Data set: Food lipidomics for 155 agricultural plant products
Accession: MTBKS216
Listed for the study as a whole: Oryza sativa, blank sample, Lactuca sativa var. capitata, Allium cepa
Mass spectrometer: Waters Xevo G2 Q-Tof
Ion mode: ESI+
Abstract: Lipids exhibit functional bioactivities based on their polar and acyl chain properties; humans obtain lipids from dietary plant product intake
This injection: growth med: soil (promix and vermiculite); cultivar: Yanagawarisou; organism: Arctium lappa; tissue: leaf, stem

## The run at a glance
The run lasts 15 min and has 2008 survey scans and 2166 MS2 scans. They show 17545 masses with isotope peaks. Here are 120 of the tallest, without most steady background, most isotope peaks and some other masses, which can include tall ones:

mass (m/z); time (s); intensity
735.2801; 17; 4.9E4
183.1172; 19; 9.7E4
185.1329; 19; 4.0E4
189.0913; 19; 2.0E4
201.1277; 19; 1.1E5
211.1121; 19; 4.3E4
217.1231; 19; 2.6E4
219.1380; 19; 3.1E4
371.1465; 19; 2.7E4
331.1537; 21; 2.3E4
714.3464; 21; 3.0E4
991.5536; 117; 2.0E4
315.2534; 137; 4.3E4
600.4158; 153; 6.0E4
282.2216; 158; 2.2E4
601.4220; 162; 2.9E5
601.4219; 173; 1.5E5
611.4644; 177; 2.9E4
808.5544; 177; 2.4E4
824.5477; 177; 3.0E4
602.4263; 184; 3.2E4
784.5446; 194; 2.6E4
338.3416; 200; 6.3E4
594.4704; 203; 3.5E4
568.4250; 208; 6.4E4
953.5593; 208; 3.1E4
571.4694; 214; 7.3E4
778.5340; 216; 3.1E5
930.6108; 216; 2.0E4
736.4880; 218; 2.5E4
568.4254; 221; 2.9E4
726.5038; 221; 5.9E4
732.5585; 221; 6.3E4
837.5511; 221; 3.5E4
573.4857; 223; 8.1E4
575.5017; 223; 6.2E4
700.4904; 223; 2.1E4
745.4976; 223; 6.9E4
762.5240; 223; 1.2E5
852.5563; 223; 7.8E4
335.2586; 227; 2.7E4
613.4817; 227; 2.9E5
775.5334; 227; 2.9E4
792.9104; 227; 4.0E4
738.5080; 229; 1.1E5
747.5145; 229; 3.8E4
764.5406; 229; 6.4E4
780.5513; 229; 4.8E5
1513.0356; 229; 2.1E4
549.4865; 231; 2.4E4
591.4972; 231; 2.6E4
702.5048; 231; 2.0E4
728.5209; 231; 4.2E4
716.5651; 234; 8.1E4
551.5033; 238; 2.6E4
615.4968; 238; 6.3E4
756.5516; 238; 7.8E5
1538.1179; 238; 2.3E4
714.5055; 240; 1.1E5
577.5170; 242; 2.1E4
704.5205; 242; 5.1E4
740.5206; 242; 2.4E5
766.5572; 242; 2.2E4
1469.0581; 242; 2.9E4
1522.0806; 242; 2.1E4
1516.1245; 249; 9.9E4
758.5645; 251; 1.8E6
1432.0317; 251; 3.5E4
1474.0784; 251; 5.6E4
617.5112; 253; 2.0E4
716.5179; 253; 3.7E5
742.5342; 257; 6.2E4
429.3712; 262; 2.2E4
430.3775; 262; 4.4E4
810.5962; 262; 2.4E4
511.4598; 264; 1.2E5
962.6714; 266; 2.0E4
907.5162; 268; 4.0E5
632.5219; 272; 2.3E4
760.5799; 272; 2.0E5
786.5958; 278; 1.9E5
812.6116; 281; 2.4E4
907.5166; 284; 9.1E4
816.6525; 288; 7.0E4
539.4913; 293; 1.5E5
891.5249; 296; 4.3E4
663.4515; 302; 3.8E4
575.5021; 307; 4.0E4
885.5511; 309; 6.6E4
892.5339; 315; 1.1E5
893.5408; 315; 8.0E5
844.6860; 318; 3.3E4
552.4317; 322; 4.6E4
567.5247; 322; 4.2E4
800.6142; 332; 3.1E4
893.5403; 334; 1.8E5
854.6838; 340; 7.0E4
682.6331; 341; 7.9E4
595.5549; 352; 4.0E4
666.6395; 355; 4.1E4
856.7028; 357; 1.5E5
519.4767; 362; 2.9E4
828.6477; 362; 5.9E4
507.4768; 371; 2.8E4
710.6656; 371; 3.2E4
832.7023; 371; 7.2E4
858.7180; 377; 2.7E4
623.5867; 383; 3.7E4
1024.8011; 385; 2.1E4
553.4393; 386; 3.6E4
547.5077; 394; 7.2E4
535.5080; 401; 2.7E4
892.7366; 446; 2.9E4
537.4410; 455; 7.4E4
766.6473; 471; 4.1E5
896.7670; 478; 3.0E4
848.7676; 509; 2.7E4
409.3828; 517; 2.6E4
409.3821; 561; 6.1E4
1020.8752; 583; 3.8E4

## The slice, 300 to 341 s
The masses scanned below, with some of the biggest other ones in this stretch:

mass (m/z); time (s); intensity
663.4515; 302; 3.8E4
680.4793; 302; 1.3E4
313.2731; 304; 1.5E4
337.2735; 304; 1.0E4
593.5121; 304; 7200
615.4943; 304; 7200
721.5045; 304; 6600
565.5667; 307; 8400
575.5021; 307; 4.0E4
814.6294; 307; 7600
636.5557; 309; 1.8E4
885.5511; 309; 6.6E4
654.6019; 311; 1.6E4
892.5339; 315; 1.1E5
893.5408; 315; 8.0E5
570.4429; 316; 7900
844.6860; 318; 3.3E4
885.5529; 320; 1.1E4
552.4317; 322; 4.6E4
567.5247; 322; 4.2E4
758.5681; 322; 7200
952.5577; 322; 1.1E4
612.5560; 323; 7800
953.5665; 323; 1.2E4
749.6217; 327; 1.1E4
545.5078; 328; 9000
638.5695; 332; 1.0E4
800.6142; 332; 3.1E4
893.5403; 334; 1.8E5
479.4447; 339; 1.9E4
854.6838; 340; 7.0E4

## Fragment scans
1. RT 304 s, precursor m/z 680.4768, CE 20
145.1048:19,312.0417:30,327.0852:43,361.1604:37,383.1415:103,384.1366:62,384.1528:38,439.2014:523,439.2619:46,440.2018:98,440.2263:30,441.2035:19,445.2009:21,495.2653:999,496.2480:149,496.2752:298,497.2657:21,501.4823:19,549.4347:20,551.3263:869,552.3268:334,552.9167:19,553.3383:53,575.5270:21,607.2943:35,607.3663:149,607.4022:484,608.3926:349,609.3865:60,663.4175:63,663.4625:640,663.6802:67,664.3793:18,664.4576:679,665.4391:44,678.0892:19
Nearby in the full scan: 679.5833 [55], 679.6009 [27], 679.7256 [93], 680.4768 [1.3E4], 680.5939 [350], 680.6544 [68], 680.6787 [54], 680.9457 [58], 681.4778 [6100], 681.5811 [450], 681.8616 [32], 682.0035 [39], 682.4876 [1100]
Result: Best ion formula, uncertain: C42H67NO4P+.
Annotated peaks:
  383.1415 = C22H24O4P+
  384.1366 = C21H23NO4P+
  439.2014 = C26H32O4P+
  440.2018 = C25H31NO4P+
  495.2653 = C30H40O4P+ loss of C12H27N
  551.3263 = C34H48O4P+ loss of C8H19N
  553.3383 = C34H50O4P+ loss of C8H17N
  608.3926 = C37H55NO4P+ loss of C5H12

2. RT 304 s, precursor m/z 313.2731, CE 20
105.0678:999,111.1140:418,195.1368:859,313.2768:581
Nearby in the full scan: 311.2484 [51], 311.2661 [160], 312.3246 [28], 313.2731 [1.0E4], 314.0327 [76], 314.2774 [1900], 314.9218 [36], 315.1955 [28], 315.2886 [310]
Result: Best ion formula, uncertain: C19H37O3+. Possibly formed in the source. Much of the strong signal is not assigned to this ion.

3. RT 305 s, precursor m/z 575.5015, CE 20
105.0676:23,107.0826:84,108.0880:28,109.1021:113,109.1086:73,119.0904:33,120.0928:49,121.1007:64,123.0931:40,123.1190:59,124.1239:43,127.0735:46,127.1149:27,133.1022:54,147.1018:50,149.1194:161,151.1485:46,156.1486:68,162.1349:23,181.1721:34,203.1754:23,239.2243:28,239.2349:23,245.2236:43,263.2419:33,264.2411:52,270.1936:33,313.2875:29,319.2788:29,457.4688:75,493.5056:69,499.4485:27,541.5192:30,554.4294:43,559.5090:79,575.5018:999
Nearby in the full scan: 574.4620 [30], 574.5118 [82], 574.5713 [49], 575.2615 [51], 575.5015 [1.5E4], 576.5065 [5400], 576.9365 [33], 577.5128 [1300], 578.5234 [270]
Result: Best ion formula, uncertain: C37H67O4+. This scan alone may not settle the call.

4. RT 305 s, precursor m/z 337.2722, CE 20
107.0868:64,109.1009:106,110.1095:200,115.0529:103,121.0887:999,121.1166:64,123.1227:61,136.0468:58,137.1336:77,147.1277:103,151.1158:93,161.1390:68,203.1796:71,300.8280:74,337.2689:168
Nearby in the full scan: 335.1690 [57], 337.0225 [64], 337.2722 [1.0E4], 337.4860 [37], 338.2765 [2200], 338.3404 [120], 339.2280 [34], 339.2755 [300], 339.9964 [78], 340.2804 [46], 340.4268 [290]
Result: Best ion formula, uncertain: C21H37O3+. Possibly formed in the source. Much of the strong signal is not assigned to this ion.

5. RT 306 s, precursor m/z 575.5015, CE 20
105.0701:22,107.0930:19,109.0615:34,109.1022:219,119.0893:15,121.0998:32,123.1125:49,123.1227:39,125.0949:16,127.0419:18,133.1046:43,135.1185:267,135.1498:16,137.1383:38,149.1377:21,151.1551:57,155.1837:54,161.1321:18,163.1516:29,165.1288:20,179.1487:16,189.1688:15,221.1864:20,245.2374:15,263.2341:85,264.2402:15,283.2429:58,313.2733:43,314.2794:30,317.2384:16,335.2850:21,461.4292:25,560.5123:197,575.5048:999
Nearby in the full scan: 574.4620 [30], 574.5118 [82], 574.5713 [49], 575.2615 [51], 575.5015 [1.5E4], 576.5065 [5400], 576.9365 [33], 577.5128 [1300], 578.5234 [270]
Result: Best ion formula, uncertain: C37H67O4+. This scan alone may not settle the call.
Annotated peaks:
  105.0701 = C8H9+
  109.1022 = C8H13+
  121.0998 = C9H13+
  125.0949 = C8H13O+
  135.1185 = C10H15+
  161.1321 = C12H17+
  165.1288 = C11H17O+
  263.2341 = C18H31O+
  283.2429 = C21H31+
  313.2733 = C19H37O3+
  575.5048 = C37H67O4+ precursor

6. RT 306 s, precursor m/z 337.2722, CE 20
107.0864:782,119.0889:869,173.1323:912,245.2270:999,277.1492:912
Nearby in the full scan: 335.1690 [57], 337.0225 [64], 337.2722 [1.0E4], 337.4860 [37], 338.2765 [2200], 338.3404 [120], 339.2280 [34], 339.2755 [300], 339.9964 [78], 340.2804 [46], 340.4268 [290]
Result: Best ion formula, uncertain: C21H37O3+. Possibly formed in the source.
Annotated peaks:
  107.0864 = C8H11+
  173.1323 = C13H17+
  245.2270 = C18H29+ loss of C3H8O3

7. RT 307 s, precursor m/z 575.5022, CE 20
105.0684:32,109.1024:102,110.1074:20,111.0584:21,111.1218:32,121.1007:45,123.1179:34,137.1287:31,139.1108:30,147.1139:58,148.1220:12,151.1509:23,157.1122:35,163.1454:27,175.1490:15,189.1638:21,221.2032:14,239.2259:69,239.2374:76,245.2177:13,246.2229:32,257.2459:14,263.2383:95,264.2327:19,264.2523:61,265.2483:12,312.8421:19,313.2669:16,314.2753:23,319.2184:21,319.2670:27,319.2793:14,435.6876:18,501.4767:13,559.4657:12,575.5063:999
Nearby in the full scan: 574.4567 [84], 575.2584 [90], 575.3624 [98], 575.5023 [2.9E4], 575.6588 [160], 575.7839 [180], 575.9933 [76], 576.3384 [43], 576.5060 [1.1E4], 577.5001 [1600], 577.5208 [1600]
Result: Best ion formula, uncertain: C37H67O4+.

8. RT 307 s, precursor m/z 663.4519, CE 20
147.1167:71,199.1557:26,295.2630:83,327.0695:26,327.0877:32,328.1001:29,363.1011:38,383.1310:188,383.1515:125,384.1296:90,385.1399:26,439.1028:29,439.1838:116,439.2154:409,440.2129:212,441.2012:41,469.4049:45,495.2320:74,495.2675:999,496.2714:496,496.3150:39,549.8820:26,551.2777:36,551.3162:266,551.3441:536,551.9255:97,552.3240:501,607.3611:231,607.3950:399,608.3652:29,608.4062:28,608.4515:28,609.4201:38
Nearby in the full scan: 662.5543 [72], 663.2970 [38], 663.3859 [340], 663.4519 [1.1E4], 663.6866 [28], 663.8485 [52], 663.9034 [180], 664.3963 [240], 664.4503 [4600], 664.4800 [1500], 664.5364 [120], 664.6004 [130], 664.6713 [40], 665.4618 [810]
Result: Best ion formula, uncertain: C42H64O4P+.

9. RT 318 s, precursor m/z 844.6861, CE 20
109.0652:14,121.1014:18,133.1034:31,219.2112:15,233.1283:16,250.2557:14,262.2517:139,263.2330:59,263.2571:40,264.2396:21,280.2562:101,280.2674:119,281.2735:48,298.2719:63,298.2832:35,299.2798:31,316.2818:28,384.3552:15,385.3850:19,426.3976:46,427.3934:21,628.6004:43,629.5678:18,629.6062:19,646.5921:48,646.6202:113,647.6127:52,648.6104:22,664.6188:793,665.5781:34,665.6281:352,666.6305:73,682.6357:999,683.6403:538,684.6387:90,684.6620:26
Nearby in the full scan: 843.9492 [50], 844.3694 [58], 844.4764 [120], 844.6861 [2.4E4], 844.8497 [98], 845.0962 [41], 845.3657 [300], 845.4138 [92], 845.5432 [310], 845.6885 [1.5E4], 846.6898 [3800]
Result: Ion C48H94NO10+, likely [M+H]+ of C48H93NO10; structure open. Class: Sphingolipids.
Annotated peaks:
  262.2517 = C18H32N+
  298.2719 = C18H36NO2+
  426.3976 = C26H52NO3+
  646.5921 = C38H80NO6+ loss of C10H14O4
  646.6202 = C42H80NO3+ loss of C6H14O7
  647.6127 = C46H79O+
  664.6188 = C42H82NO4+ loss of C6H12O6
  665.6281 = C46H81O2+
  682.6357 = C42H84NO5+ loss of C6H10O5

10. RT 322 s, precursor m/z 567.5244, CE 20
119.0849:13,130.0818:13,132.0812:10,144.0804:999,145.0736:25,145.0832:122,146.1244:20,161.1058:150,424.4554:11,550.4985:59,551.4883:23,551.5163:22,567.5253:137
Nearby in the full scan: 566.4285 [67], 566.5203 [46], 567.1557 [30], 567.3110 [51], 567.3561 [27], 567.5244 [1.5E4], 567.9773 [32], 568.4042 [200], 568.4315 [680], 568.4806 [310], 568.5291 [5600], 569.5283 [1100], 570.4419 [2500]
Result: Ion C38H67N2O+, likely [M+H]+ of C38H66N2O; structure open.
Annotated peaks:
  144.0804 = C10H10N+
  161.1058 = C10H13N2+
  550.4985 = C38H64NO+ loss of NH3
  567.5253 = C38H67N2O+ precursor
Possible structures for C38H66N2O [M+H]+ (probability):
  0.49 n-octacosanoyl tryptamine, CCCCCCCCCCCCCCCCCCCCCCCCCCCC(=O)NCCc1c[nH]c2ccccc12
  0.51 something else

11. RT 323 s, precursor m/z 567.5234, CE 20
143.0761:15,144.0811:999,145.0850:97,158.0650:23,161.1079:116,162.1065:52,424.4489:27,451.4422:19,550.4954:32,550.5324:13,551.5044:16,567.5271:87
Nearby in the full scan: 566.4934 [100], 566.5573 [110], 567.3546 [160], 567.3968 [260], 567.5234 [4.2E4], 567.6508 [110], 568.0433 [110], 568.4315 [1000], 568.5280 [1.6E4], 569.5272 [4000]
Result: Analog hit: Tryptamide 482.4 | CCCCCCCCCCCCCCCCCCCCCC(O)=NCCc1c[nH]c2ccccc12 | [M+H]+ | delta +84.0939 | +C6H12. That gives C38H66N2O ([M+H]+). Reads as C6H12 more (longer chain).
Annotated peaks:
  144.0811 = C10H10N+
  161.1079 = C10H13N2+
  424.4489 = C28H58NO+ loss of C10H9N
  550.4954 = C38H64NO+ loss of NH3
  567.5271 = C38H67N2O+ precursor

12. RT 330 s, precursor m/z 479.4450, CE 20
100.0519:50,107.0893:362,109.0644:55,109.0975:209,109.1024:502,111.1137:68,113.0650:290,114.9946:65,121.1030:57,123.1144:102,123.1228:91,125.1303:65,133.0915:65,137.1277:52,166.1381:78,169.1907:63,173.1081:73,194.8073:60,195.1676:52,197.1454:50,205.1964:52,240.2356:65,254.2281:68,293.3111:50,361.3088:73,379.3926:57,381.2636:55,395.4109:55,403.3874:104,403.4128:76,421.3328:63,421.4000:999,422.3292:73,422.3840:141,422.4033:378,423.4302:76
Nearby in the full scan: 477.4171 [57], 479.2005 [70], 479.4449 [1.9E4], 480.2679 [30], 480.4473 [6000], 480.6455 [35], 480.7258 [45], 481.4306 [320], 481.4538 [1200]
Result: Fragments with one fitting formula: 121.1030 C9H13+, 109.1024 C8H13+.

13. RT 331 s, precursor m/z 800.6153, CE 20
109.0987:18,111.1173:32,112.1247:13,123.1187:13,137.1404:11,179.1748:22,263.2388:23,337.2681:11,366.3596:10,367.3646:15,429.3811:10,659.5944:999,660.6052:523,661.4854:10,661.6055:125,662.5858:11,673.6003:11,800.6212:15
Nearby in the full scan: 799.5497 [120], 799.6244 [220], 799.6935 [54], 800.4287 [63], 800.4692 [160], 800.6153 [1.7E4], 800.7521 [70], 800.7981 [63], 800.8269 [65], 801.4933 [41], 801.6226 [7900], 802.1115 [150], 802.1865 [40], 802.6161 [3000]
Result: PE 40:2, C45H86NO8P, [M+H]+; phosphatidylethanolamine by its class-specific fragments. Sum composition; the individual chains are not resolved.
Annotated peaks:
  659.5944 = C43H79O4+ loss of C2H8NO4P
  660.6052 = C39H83NO4P+ loss of C6H4O4
  800.6212 = C45H87NO8P+ precursor

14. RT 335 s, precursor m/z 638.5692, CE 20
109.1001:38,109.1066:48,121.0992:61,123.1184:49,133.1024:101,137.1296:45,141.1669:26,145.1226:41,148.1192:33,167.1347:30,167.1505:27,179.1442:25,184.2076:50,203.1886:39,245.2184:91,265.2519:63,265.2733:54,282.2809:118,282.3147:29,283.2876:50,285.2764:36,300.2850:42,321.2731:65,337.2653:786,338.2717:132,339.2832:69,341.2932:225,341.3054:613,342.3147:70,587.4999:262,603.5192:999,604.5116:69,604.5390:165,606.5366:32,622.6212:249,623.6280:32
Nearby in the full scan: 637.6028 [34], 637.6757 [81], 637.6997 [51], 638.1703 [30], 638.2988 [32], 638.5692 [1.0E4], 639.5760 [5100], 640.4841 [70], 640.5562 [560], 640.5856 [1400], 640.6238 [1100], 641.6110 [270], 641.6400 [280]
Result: Best ion formula, uncertain: C39H76NO5+.

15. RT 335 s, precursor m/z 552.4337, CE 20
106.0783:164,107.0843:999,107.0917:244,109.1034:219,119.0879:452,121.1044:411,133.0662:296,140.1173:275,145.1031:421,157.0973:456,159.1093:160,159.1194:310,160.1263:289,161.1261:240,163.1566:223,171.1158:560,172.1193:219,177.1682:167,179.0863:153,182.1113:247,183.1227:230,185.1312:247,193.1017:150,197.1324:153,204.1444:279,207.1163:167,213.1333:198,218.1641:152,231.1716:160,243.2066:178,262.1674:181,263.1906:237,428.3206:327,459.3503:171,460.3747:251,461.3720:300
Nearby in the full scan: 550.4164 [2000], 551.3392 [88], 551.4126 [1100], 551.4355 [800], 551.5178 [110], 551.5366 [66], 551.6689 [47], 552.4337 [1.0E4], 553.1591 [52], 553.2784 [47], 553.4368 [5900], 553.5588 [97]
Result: Mass differences fit C3H9NO2 to 461.3720. Fragments with one fitting formula: 163.1566 C6H19N4O+.

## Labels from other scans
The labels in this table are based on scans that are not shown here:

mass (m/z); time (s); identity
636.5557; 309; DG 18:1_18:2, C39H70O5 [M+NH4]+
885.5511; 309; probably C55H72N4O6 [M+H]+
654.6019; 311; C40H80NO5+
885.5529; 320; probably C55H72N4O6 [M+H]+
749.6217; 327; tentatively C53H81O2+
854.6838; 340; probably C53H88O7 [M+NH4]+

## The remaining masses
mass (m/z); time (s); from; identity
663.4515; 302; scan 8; tentatively C42H64O4P+
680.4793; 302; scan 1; tentatively C42H67NO4P+
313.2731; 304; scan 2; tentatively C19H37O3+ (the spectrum may be mixed)
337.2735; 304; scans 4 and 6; tentatively C21H37O3+ (the spectrum may be mixed)
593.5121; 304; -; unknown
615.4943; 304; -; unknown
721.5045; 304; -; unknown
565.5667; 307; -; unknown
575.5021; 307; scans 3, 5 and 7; tentatively C37H67O4+
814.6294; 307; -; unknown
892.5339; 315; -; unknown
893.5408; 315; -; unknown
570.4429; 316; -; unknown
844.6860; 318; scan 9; probably C48H93NO10 [M+H]+
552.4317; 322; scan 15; unknown
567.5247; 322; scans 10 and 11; probably C38H66N2O [M+H]+
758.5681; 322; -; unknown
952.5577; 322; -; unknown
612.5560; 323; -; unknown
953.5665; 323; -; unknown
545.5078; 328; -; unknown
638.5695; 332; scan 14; tentatively C39H76NO5+
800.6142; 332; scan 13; PE 40:2, C45H86NO8P [M+H]+
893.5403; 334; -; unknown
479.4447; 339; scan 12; unknown